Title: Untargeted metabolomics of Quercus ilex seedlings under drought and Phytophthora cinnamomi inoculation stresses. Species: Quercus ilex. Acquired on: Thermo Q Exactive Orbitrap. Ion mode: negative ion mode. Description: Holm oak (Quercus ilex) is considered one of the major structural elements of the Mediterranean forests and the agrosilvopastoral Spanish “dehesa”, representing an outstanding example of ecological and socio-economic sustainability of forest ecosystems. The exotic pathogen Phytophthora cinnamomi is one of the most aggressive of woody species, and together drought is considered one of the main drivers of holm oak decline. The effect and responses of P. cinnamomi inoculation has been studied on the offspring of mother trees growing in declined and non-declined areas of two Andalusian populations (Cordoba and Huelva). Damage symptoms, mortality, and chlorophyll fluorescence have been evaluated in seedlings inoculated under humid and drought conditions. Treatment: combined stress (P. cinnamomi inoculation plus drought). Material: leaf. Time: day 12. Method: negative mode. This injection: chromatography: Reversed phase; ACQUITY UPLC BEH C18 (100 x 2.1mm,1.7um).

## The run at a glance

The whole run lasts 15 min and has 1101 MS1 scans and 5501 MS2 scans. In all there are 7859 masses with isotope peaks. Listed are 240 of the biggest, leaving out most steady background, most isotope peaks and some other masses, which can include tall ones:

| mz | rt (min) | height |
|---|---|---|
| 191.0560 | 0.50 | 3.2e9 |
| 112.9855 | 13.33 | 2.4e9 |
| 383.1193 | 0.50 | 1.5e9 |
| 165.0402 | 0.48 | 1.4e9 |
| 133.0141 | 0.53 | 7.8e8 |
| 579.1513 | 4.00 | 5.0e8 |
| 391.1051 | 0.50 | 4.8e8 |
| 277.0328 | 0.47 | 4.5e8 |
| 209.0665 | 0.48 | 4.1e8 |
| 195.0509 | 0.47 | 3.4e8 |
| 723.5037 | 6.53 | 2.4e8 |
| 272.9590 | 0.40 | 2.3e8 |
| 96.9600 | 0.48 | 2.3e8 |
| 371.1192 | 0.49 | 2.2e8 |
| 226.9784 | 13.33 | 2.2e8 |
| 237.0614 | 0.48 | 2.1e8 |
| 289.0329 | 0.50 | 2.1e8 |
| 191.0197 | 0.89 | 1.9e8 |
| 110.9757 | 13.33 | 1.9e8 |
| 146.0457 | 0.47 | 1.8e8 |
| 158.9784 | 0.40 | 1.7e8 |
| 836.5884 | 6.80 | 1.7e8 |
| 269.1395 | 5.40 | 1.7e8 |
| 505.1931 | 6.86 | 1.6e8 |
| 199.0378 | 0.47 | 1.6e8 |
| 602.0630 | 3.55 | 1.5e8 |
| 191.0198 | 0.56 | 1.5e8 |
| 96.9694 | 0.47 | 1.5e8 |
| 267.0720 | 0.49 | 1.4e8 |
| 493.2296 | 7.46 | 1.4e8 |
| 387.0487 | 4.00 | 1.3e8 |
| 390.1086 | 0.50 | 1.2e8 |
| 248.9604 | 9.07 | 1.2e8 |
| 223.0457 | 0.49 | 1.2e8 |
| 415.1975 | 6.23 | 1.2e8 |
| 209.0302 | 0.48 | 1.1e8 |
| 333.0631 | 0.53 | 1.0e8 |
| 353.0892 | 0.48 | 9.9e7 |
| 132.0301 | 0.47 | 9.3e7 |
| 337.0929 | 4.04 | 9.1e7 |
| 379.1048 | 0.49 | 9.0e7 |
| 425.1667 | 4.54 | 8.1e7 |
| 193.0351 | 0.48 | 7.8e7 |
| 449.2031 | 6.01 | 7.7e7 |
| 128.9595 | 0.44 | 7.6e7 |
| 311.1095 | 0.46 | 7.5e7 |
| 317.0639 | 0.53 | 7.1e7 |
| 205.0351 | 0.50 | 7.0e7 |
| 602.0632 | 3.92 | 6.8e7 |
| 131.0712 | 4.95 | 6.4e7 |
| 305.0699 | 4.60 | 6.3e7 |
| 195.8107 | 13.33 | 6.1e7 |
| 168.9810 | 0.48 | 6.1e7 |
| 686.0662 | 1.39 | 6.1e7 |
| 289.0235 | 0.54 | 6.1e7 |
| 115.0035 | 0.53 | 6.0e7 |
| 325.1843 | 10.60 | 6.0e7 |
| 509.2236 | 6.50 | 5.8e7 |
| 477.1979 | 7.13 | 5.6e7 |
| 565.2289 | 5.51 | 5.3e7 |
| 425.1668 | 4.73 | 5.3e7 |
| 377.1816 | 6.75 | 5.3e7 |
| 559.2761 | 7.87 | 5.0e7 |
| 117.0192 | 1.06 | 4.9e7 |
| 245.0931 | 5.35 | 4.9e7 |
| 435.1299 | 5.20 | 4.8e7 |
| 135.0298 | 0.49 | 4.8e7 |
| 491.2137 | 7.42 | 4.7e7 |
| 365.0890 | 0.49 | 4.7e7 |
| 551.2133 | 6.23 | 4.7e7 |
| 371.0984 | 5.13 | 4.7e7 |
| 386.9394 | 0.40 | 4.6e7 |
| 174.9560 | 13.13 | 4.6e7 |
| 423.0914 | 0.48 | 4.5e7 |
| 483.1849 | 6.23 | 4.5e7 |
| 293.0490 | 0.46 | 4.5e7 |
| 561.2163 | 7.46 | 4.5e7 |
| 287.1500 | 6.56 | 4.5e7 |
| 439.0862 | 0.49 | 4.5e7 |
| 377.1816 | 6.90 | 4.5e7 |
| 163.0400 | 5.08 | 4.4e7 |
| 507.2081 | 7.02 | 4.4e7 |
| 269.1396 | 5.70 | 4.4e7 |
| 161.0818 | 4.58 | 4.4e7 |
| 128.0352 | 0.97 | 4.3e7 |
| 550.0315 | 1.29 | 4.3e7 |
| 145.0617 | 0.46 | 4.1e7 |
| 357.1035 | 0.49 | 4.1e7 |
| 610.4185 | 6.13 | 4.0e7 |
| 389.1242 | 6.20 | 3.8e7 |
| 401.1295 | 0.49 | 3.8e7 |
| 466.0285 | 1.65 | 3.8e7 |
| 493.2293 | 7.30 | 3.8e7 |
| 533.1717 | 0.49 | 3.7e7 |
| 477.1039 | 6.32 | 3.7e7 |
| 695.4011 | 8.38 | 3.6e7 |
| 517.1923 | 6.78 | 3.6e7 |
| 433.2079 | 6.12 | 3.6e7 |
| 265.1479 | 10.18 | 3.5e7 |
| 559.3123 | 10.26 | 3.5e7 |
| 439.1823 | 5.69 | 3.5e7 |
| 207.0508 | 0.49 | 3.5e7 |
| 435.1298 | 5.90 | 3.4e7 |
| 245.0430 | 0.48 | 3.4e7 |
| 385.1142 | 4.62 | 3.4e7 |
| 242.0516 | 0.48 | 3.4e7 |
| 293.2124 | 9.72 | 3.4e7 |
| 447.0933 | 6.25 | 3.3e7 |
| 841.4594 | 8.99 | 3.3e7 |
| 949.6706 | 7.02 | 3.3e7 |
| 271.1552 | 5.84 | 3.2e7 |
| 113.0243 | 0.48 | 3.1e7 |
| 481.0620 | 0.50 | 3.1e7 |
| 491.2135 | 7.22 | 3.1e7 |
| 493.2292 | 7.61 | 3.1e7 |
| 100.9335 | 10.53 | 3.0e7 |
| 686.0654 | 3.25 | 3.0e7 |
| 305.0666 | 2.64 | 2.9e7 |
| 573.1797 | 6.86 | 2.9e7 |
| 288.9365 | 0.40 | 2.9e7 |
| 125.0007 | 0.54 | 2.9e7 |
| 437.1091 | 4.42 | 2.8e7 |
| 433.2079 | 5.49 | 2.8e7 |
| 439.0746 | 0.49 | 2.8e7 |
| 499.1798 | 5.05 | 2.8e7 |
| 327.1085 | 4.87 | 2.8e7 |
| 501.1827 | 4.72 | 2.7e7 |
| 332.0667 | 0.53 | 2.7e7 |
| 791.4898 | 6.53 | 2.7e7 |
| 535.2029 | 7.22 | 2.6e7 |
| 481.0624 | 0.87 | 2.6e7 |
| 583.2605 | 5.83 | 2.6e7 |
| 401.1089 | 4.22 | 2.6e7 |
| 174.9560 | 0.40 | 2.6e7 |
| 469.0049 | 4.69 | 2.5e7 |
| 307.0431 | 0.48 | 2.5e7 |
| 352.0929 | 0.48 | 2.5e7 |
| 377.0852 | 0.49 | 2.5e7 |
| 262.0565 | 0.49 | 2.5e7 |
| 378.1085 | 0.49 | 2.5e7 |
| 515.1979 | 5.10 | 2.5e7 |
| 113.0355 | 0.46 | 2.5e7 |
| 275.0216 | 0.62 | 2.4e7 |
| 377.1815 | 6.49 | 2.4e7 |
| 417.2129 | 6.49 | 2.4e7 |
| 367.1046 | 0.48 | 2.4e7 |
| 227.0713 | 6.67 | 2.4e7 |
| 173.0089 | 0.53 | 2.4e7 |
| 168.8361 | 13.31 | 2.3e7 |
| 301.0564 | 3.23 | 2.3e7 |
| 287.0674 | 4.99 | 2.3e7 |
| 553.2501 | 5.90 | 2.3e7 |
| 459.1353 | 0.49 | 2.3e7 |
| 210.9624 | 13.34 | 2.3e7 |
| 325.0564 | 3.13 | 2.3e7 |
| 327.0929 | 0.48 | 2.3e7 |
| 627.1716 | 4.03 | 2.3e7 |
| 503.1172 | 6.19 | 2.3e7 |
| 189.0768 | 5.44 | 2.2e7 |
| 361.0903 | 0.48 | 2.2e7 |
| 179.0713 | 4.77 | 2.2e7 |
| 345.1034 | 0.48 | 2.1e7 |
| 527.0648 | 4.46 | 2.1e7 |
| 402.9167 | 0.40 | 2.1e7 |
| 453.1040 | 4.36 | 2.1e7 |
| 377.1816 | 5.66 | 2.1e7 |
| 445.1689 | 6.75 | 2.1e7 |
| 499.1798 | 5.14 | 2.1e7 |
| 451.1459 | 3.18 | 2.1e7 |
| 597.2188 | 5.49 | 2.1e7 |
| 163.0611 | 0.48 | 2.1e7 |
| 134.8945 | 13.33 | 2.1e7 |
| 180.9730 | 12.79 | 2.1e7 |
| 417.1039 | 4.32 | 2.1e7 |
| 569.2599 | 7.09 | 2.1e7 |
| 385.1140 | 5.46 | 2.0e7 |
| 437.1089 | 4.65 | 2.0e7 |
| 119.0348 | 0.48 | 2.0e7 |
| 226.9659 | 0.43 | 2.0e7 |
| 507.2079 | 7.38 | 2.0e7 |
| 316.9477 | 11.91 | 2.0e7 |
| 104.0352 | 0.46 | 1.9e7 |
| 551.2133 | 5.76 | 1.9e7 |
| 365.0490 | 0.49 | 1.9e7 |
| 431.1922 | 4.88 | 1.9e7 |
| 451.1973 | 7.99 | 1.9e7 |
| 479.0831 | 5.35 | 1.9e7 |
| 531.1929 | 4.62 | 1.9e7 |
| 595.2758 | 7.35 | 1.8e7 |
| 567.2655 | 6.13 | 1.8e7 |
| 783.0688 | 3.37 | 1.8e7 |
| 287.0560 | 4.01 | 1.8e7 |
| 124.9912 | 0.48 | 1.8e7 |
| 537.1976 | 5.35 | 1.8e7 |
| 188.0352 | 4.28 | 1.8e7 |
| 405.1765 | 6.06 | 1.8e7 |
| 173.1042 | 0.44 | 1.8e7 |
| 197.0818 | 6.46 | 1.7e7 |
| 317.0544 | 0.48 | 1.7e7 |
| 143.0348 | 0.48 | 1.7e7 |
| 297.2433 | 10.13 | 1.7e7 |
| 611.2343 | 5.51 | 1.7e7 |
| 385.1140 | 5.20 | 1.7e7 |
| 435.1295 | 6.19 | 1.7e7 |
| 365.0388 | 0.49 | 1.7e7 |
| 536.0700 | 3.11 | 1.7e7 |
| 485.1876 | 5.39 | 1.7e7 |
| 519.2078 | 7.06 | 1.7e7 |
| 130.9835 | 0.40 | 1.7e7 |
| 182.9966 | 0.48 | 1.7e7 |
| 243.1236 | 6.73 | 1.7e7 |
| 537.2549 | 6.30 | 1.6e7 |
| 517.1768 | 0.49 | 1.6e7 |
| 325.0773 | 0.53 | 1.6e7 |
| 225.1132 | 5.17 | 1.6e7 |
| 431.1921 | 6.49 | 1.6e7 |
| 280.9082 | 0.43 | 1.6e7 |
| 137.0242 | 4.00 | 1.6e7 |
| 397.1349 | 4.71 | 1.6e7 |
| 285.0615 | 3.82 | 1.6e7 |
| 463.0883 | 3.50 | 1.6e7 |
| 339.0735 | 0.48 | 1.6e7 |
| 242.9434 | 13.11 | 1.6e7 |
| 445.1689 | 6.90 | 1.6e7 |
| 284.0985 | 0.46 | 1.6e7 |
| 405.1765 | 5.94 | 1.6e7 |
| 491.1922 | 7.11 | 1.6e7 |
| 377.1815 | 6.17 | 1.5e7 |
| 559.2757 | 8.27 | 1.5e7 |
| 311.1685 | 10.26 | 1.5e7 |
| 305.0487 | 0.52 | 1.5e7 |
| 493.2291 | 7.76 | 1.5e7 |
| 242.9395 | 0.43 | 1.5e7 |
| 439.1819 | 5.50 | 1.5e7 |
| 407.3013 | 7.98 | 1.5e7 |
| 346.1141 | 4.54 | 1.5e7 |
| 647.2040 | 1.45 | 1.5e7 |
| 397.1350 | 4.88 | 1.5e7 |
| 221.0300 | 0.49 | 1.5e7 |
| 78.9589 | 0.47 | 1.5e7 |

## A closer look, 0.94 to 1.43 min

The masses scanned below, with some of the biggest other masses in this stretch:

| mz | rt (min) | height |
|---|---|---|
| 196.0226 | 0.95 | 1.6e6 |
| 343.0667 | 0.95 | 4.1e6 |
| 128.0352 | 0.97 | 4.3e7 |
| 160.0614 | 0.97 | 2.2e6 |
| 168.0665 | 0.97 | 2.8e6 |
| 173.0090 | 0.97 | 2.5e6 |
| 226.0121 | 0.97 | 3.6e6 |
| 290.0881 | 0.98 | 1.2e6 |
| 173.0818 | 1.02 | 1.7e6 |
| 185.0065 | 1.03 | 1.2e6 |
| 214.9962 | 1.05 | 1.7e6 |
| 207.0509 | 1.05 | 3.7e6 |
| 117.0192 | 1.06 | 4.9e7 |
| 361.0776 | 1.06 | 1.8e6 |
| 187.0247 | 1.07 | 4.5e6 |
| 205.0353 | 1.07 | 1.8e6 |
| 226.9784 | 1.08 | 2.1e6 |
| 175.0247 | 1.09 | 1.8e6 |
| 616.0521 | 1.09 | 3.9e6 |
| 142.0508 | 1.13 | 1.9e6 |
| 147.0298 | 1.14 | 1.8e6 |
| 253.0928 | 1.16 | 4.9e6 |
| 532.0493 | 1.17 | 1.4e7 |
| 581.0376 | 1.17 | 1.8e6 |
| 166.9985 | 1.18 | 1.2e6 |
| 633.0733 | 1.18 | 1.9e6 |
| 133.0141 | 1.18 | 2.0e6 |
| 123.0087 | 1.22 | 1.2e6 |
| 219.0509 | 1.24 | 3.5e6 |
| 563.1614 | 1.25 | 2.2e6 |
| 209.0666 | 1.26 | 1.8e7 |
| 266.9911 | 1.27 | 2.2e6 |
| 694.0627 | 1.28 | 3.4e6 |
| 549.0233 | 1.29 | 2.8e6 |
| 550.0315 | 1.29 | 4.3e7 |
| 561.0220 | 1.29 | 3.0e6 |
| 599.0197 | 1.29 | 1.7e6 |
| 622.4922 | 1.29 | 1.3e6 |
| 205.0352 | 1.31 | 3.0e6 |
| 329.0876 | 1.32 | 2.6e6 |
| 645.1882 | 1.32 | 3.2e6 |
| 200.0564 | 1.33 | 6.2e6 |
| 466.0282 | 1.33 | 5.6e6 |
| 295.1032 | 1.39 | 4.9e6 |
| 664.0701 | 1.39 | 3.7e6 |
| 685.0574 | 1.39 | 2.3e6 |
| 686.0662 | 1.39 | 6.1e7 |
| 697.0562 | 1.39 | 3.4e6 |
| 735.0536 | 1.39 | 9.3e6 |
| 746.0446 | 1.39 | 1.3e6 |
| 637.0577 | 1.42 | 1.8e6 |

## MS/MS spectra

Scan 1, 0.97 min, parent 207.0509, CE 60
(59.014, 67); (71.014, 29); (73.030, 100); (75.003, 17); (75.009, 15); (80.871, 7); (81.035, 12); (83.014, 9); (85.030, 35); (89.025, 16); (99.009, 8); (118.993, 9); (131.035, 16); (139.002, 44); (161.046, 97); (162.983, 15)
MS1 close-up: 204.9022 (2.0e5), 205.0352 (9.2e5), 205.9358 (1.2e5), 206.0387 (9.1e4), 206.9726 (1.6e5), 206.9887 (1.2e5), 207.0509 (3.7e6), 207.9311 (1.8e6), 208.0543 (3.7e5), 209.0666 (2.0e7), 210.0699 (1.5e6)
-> The ion is C7H11O7-.
Peak formulas, by exact mass:
  161.046 C6H9O5- loss of CH2O2
  131.035 C5H7O4- loss of C2H4O3
  99.009 C4H3O3- loss of C3H8O4
  89.025 C3H5O3- loss of C4H6O4
  85.030 C4H5O2- loss of C3H6O5
  83.014 C4H3O2- loss of C3H8O5
  81.035 C5H5O- loss of C2H6O6
  75.009 C2H3O3- loss of C5H8O4
  73.030 C3H5O2- loss of C4H6O5
  71.014 C3H3O2- loss of C4H8O5
  59.014 C2H3O2- loss of C5H8O5

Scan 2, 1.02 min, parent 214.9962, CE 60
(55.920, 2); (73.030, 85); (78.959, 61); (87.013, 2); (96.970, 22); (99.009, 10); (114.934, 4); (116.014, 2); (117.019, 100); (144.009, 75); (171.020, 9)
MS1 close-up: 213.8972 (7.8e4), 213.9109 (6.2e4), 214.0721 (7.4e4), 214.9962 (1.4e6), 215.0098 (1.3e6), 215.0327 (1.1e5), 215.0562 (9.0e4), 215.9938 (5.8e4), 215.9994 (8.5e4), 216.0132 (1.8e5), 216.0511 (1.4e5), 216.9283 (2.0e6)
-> The ion is C4H8O8P-.
Peak formulas, by exact mass:
  117.019 C4H5O4- loss of H3PO4
  99.009 C4H3O3-
  96.970 H2O4P- loss of C4H6O4
  78.959 O3P- loss of C4H8O5
  73.030 C3H5O2- loss of CH3O6P

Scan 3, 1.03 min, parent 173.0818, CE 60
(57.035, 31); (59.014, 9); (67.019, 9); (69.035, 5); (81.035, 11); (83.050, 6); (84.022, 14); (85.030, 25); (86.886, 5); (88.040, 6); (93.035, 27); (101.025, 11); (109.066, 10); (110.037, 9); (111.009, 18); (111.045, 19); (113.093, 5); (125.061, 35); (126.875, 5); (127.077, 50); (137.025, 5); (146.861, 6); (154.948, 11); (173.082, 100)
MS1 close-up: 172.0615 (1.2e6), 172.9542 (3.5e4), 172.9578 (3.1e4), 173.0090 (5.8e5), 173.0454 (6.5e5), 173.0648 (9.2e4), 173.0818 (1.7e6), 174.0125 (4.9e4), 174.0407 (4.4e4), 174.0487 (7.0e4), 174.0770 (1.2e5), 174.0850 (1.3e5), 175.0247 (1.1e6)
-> The ion is C8H13O4-.
Peak formulas, by exact mass:
  173.082 C8H13O4- precursor
  127.077 C7H11O2- loss of CH2O2
  125.061 C7H9O2- loss of CH4O2
  111.045 C6H7O2- loss of C2H6O2
  111.009 C5H3O3-
  110.037 C6H6O2-•
  109.066 C7H9O- loss of CH2O2 + H2O
  101.025 C4H5O3- loss of C4H8O
  93.035 C6H5O-
  85.030 C4H5O2- loss of C4H8O2
  83.050 C5H7O- loss of C3H6O3
  81.035 C5H5O- loss of C3H8O3
  69.035 C4H5O- loss of C4H8O3
  67.019 C4H3O- loss of C4H10O3
  59.014 C2H3O2- loss of C6H10O2
  57.035 C3H5O- loss of C5H8O3

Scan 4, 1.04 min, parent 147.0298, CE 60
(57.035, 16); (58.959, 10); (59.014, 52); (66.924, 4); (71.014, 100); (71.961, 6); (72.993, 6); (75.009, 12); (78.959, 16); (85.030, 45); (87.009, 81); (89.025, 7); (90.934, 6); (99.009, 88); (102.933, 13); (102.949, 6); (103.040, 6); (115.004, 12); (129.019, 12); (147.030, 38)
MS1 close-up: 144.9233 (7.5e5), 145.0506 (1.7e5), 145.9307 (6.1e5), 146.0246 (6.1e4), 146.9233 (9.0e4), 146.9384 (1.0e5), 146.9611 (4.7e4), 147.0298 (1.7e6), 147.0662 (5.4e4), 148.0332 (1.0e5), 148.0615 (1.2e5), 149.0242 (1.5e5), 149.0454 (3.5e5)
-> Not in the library, but it fragments like 1,6-anhydro-b-glucose (OC1C2COC(O2)C(O)C1O) offset by -14.0157 = -CH2. 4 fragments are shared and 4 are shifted. So [M-H]- of C5H8O5. The scaffold is a hypothesis.
Peak formulas, by exact mass:
  147.030 C5H7O5- precursor
  129.019 C5H5O4- loss of H2O
  99.009 C4H3O3- loss of CH4O2
  89.025 C3H5O3- loss of C2H2O2
  87.009 C3H3O3- loss of C2H4O2
  85.030 C4H5O2- loss of CH2O3
  75.009 C2H3O3- loss of C3H4O2
  71.014 C3H3O2- loss of C2H4O3
  59.014 C2H3O2- loss of C3H4O3
  57.035 C3H5O- loss of C2H2O4

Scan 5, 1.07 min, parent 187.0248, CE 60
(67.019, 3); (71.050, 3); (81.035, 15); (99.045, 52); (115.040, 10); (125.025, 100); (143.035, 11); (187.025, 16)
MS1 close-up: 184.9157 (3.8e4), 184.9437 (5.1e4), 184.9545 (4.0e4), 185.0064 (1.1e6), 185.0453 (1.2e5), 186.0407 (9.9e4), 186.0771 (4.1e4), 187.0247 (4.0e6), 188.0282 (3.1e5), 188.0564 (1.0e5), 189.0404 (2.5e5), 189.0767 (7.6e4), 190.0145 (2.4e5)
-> The ion is C7H7O6-.
Peak formulas, by exact mass:
  187.025 C7H7O6- precursor
  143.035 C6H7O4- loss of CO2
  125.025 C6H5O3- loss of CH2O3
  115.040 C5H7O3- loss of C2O3
  99.045 C5H7O2- loss of C2O4
  81.035 C5H5O- loss of C2H2O5

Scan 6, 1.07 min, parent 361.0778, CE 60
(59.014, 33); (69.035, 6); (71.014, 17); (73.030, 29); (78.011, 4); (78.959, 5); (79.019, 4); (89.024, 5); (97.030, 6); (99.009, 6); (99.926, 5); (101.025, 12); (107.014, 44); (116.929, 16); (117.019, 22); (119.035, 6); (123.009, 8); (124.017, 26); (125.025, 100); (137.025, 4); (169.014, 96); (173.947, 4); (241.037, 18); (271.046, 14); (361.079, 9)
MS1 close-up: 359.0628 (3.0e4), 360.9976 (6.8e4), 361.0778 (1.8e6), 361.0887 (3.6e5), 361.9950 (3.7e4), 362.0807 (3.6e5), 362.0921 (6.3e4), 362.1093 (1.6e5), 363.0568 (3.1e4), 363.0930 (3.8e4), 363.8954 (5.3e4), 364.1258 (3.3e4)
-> C14H17O11-; most likely C14H18O11 as [M-H]-. No structure assigned.
Peak formulas, by exact mass:
  361.079 C14H17O11- precursor
  271.046 C11H11O8- loss of C3H6O3
  169.014 C7H5O5- loss of C7H12O6
  125.025 C6H5O3-
  124.017 C6H4O3-•
  119.035 C4H7O4-
  117.019 C4H5O4-
  101.025 C4H5O3-
  99.009 C4H3O3-
  97.030 C5H5O2-
  89.024 C3H5O3-
  79.019 C5H3O-
  73.030 C3H5O2-
  71.014 C3H3O2-
  69.035 C4H5O-
  59.014 C2H3O2-
Possible structures for C14H18O11 [M-H]- (probability):
  7-O-galloyl-sedoheptulose, O=C(OCC(O)C(O)C(O)C(O)C(=O)CO)c1cc(O)c(O)c(O)c1 23%
  O=C(OCC1OC(O)(CO)C(O)C(O)C1O)c1cc(O)c(O)c(O)c1 11%
  other 66%

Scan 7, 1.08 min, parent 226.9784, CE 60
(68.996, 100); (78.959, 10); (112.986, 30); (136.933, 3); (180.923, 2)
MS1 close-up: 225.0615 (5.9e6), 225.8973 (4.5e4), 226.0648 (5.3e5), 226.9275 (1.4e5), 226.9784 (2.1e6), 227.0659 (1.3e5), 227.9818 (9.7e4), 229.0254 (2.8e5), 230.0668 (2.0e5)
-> The ion is C4HF6O4-. Likely class: Carboxylic acids and derivatives.
Peak formulas, by exact mass:
  112.986 C2F3O2- loss of C2HF3O2
  68.996 CF3- loss of C3HF3O4

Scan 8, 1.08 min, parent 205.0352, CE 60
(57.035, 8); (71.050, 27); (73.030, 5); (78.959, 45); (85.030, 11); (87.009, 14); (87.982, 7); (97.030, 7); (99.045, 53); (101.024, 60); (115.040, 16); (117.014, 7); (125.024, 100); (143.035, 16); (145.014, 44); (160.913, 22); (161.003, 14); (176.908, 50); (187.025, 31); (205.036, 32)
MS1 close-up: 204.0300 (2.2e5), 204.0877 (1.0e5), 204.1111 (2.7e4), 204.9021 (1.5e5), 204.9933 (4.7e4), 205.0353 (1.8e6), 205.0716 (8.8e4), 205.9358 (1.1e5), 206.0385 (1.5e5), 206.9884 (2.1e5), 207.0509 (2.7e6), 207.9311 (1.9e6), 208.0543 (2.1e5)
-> The ion is C7H9O7-. Likely class: Carboxylic acids and derivatives.
Peak formulas, by exact mass:
  205.036 C7H9O7- precursor
  187.025 C7H7O6- loss of H2O
  145.014 C5H5O5- loss of C2H4O2
  143.035 C6H7O4- loss of CH2O3
  125.024 C6H5O3- loss of CH4O4
  115.040 C5H7O3- loss of C2H2O4
  101.024 C4H5O3- loss of C3H4O4
  99.045 C5H7O2- loss of C2H2O5
  97.030 C5H5O2- loss of C2H4O5
  87.009 C3H3O3- loss of C4H6O4
  85.030 C4H5O2- loss of C3H4O5
  73.030 C3H5O2- loss of C4H4O5
  71.050 C4H7O- loss of C3H2O6
  57.035 C3H5O- loss of C4H4O6

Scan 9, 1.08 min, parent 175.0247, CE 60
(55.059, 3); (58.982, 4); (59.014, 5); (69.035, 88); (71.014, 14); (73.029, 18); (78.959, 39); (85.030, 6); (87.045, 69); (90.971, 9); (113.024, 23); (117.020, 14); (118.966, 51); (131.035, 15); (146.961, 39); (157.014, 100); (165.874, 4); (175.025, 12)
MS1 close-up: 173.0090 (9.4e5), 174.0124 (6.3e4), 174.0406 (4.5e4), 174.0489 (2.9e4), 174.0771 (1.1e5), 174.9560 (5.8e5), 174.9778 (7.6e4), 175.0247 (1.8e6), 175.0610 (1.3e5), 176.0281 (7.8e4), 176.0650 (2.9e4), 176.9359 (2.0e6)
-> Tentative: Tricarballylic acid (C6H8O6, [M-H]-), O=C(O)CC(CC(=O)O)C(=O)O, or a close isomer. Class: Organic acids and derivatives / Carboxylic acids and derivatives.
Peak formulas, by exact mass:
  175.025 C6H7O6- precursor
  157.014 C6H5O5- loss of H2O
  131.035 C5H7O4- loss of CO2
  113.024 C5H5O3- loss of CH2O3
  87.045 C4H7O2- loss of C2O4
  85.030 C4H5O2- loss of C2H2O4
  71.014 C3H3O2- loss of C3H4O4
  69.035 C4H5O- loss of C2H2O5
  59.014 C2H3O2- loss of C4H4O4

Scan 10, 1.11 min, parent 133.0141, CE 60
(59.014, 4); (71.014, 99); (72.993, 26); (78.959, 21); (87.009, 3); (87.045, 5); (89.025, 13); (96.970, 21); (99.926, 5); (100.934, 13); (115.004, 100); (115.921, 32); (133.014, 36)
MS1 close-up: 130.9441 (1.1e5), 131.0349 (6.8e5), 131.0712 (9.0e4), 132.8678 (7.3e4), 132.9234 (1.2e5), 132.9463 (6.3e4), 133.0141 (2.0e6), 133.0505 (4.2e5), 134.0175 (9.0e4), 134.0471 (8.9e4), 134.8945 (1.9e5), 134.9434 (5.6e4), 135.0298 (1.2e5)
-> The ion is C4H5O5-.
Peak formulas, by exact mass:
  133.014 C4H5O5- precursor
  115.004 C4H3O4- loss of H2O
  89.025 C3H5O3- loss of CO2
  72.993 C2HO3- loss of C2H4O2
  71.014 C3H3O2- loss of CH2O3
  59.014 C2H3O2- loss of C2H2O3

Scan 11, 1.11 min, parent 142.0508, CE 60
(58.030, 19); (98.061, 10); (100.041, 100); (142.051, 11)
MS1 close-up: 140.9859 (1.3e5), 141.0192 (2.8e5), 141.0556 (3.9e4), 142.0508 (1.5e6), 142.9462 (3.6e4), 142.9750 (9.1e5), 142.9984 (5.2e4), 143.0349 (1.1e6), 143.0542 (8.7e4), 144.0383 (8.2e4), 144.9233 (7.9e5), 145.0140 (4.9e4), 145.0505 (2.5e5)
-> C6H8NO3-; most likely C6H9NO3 as [M-H]-. No structure assigned. Likely class: Carboxylic acids and derivatives.
Peak formulas, by exact mass:
  142.051 C6H8NO3- precursor
  100.041 C4H6NO2- loss of C2H2O
  98.061 C5H8NO- loss of CO2
  58.030 C2H4NO- loss of C4H4O2
Possible structures for C6H9NO3 [M-H]- (probability):
  1-acetylazetidine-2-carboxylic acid, CC(=O)N1CCC1C(=O)O 18%
  1-acetamidocyclopropane-1-carboxylic acid, CC(=O)NC1(C(=O)O)CC1 6%
  2-acetamidobut-2-enoic acid, CC=C(NC(C)=O)C(=O)O 4%
  other 72%

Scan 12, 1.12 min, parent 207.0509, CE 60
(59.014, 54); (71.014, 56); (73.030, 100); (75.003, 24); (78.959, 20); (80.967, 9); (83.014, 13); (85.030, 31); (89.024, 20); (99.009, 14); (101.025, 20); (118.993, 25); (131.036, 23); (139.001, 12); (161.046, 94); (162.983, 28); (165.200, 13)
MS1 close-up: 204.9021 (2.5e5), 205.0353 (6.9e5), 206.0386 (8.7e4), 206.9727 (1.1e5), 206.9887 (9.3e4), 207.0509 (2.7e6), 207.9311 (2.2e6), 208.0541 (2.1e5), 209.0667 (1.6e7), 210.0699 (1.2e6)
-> The ion is C7H11O7-.
Peak formulas, by exact mass:
  161.046 C6H9O5- loss of CH2O2
  131.036 C5H7O4- loss of C2H4O3
  101.025 C4H5O3- loss of C3H6O4
  99.009 C4H3O3- loss of C3H8O4
  89.024 C3H5O3- loss of C4H6O4
  85.030 C4H5O2- loss of C3H6O5
  83.014 C4H3O2- loss of C3H8O5
  73.030 C3H5O2- loss of C4H6O5
  71.014 C3H3O2- loss of C4H8O5
  59.014 C2H3O2- loss of C5H8O5

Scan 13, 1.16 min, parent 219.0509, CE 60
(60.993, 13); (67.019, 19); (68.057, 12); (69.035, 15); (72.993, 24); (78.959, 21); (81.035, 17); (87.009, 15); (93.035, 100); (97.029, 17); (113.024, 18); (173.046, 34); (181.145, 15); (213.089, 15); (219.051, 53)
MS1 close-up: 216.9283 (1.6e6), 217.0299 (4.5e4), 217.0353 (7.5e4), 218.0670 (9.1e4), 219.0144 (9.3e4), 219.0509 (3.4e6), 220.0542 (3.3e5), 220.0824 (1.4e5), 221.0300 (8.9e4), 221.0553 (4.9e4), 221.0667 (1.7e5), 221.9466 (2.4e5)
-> The ion is C8H11O7-.
Peak formulas, by exact mass:
  219.051 C8H11O7- precursor
  173.046 C7H9O5- loss of CH2O2
  113.024 C5H5O3- loss of C3H6O4
  97.029 C5H5O2- loss of C3H6O5
  93.035 C6H5O- loss of C2H6O6
  87.009 C3H3O3- loss of C5H8O4
  81.035 C5H5O- loss of C3H6O6
  72.993 C2HO3- loss of C6H10O4
  69.035 C4H5O- loss of C4H6O6
  67.019 C4H3O- loss of C4H8O6
  60.993 CHO3- loss of C7H10O4

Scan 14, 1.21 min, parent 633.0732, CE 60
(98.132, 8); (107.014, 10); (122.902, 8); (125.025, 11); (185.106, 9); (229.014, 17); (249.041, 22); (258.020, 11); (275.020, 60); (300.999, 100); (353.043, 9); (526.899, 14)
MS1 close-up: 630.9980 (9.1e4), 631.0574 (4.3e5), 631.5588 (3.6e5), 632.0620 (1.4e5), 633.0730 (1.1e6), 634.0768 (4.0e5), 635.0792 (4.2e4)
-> [M-H]- of C27H22O18; probably Corilagin, O=C(OC1OC2COC(=O)c3cc(O)c(O)c(O)c3-c3c(cc(O)c(O)c3O)C(=O)OC(C2O)C1O)c1cc(O)c(O)c(O)c1 or a near isomer. Likely class: Tannins.
Peak formulas, by exact mass:
  275.020 C13H7O7-
  249.041 C12H9O6-
  125.025 C6H5O3-
Possible structures for C27H22O18 [M-H]- (probability):
  Corilagin, O=C(OC1OC2COC(=O)c3cc(O)c(O)c(O)c3-c3c(cc(O)c(O)c3O)C(=O)OC(C2O)C1O)c1cc(O)c(O)c(O)c1 39%
  Strictinin, O=C(OC1OC2COC(=O)c3cc(O)c(O)c(O)c3-c3c(cc(O)c(O)c3O)C(=O)OC2C(O)C1O)c1cc(O)c(O)c(O)c1 12%
  Hippomannin A, O=CC(OC(=O)c1cc(O)c(O)c(O)c1)C(O)C1OC(=O)c2cc(O)c(O)c(O)c2-c2c(cc(O)c(O)c2O)C(=O)OCC1O 4%
  other 45%

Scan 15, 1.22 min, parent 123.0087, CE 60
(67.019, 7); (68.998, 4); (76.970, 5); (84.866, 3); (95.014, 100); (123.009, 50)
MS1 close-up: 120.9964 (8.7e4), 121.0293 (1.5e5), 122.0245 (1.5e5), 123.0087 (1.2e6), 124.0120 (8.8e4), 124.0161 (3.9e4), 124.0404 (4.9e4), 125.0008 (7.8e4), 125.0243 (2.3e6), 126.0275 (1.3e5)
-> C6H3O3-; most likely C6H4O3 as [M-H]-. No structure assigned.
Peak formulas, by exact mass:
  123.009 C6H3O3- precursor
  95.014 C5H3O2- loss of CO
  68.998 C3HO2- loss of C3H2O
  67.019 C4H3O- loss of C2O2
Possible structures for C6H4O3 [M-H]- (probability):
  O=C1C=CC(O)=CC1=O (in silico) 11%
  cyclohex-4-ene-1,2,3-trione, O=C1C=CCC(=O)C1=O 3%
  other 86%

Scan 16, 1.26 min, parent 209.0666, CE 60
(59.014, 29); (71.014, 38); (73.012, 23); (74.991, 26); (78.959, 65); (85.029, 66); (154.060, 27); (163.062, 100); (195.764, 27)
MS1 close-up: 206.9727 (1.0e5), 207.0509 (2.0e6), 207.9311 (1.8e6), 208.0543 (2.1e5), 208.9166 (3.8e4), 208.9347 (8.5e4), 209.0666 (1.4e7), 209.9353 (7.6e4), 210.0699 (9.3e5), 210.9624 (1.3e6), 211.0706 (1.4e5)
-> The ion is C7H13O7-. Likely class: Organooxygen compounds.
Peak formulas, by exact mass:
  163.062 C6H11O5- loss of CH2O2
  85.029 C4H5O2- loss of C3H8O5
  71.014 C3H3O2- loss of C4H10O5
  59.014 C2H3O2- loss of C5H10O5

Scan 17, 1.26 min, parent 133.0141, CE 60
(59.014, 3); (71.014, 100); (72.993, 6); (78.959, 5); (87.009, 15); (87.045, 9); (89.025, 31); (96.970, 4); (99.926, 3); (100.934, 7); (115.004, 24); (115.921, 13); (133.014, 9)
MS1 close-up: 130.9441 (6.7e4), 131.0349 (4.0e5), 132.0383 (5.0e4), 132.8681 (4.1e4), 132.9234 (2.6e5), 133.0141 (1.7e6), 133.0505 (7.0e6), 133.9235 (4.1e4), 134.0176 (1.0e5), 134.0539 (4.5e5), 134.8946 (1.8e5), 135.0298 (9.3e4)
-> [M-H]- of C4H6O5. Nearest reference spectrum Malic acid, O=C(O)CC(O)C(=O)O; the fit is partial, so an isomer is as likely. Belongs to Organic acids and derivatives / Hydroxy acids and derivatives.
Peak formulas, by exact mass:
  133.014 C4H5O5- precursor
  115.004 C4H3O4- loss of H2O
  89.025 C3H5O3- loss of CO2
  87.009 C3H3O3- loss of CH2O2
  72.993 C2HO3- loss of C2H4O2
  71.014 C3H3O2- loss of CH2O3
  59.014 C2H3O2- loss of C2H2O3

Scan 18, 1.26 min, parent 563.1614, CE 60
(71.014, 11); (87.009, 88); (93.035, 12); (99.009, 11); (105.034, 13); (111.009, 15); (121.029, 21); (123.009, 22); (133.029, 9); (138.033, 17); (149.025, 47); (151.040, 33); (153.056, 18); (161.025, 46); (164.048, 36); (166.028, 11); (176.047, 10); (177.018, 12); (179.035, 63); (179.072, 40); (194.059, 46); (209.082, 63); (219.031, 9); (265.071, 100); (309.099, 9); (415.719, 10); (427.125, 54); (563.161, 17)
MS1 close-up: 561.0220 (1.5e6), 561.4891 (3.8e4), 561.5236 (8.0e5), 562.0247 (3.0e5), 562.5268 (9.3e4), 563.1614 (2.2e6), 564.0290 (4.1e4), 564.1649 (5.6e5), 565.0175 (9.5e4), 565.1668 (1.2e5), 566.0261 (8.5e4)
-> Best ion formula, uncertain: C23H31O16-.
Peak formulas, by exact mass:
  563.161 C23H31O16- precursor
  427.125 C19H23O11- loss of C4H8O5
  309.099 C15H17O7-
  265.071 C13H13O6-
  219.031 C11H7O5-
  209.082 C11H13O4-
  194.059 C10H10O4-•
  179.072 C10H11O3-
  179.035 C9H7O4-
  166.028 C8H6O4-•
  164.048 C9H8O3-•
  161.025 C9H5O3-
  153.056 C8H9O3-
  151.040 C8H7O3-
  149.025 C8H5O3-
  138.033 C7H6O3-•
  133.029 C8H5O2-
  121.029 C7H5O2-
  111.009 C5H3O3-
  105.034 C7H5O-
  99.009 C4H3O3-
  93.035 C6H5O-
  87.009 C3H3O3-
  71.014 C3H3O2-

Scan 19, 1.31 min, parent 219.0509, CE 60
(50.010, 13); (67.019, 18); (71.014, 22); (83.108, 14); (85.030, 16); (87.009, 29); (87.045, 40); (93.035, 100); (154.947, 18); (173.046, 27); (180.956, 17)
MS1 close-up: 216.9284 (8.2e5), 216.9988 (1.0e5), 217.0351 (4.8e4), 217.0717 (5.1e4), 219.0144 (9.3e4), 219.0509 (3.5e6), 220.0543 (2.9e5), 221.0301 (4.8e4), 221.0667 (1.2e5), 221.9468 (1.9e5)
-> The ion is C8H11O7-.
Peak formulas, by exact mass:
  173.046 C7H9O5- loss of CH2O2
  93.035 C6H5O- loss of C2H6O6
  87.045 C4H7O2- loss of C4H4O5
  87.009 C3H3O3- loss of C5H8O4
  85.030 C4H5O2- loss of C4H6O5
  71.014 C3H3O2- loss of C5H8O5
  67.019 C4H3O- loss of C4H8O6

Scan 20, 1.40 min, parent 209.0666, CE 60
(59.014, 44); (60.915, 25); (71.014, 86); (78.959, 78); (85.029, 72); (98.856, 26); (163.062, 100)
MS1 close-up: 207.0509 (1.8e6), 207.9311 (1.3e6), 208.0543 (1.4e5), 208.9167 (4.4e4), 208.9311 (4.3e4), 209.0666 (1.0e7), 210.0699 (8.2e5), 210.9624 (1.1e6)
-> The ion is C7H13O7-. Likely class: Organooxygen compounds.
Peak formulas, by exact mass:
  163.062 C6H11O5- loss of CH2O2
  85.029 C4H5O2- loss of C3H8O5
  71.014 C3H3O2- loss of C4H10O5
  59.014 C2H3O2- loss of C5H10O5

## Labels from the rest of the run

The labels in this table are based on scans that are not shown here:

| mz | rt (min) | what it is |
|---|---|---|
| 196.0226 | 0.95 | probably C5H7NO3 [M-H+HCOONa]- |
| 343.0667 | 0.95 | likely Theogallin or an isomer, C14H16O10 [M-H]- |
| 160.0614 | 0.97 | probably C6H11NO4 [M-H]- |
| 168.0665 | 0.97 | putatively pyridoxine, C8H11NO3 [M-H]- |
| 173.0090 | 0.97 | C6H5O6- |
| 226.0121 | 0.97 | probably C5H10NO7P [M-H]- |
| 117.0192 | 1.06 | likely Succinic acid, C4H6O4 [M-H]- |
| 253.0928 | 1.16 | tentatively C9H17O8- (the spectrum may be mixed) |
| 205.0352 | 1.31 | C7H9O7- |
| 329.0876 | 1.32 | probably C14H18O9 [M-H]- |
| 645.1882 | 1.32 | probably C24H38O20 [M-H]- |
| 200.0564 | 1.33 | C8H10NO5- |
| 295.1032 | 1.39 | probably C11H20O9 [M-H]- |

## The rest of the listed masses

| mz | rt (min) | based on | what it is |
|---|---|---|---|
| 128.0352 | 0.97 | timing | probably [M-H]- of the molecule that gives 196.0226 (C5H7NO3) |
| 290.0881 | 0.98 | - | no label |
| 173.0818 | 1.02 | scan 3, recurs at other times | C8H13O4- (perhaps background, or a peak's tail) |
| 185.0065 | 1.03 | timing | probably [M-H+HCOONa]- of the molecule that gives 117.0192 (likely Succinic acid) |
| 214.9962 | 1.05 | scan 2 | C4H8O8P- |
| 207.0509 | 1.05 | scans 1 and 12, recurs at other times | C7H11O7- (perhaps background, or a peak's tail) |
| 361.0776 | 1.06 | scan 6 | probably C14H18O11 [M-H]- |
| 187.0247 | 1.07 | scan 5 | C7H7O6- |
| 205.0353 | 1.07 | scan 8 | C7H9O7- |
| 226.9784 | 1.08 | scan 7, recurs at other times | C4HF6O4- (perhaps background, or a peak's tail) |
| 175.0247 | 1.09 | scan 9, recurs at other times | tentatively Tricarballylic acid or an isomer, C6H8O6 [M-H]- (perhaps background, or a peak's tail) |
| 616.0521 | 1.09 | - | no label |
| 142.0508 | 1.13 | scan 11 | probably C6H9NO3 [M-H]- |
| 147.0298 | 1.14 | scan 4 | probably C5H8O5 [M-H]- |
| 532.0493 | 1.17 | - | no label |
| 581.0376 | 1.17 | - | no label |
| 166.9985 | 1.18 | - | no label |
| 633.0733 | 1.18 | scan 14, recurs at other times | likely Corilagin or an isomer, C27H22O18 [M-H]- (perhaps background, or a peak's tail) |
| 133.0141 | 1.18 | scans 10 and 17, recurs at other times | tentatively Malic acid or an isomer, C4H6O5 [M-H]- (perhaps background, or a peak's tail) |
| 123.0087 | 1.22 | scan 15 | probably C6H4O3 [M-H]- |
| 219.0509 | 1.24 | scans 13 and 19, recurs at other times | C8H11O7- (perhaps background, or a peak's tail) |
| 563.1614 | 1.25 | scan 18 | tentatively C23H31O16- |
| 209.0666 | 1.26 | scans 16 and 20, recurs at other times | C7H13O7- (perhaps background, or a peak's tail) |
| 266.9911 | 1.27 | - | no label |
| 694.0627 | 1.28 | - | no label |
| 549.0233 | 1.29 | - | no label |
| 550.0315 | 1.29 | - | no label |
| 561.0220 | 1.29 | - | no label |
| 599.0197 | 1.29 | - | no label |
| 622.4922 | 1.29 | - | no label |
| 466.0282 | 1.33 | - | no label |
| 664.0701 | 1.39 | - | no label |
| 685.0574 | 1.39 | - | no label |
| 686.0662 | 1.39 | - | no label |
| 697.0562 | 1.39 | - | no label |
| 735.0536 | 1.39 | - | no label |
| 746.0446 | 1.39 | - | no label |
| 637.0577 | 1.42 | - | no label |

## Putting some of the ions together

- At 0.95 min, 2 masses probably come from one molecule, C5H7NO3: 196.0226 [M-H+HCOONa]- and 128.0352 [M-H]-.
- At 1.06 min, 2 masses probably come from one molecule, likely Succinic acid (C4H6O4): 117.0192 [M-H]- and 185.0065 [M-H+HCOONa]-.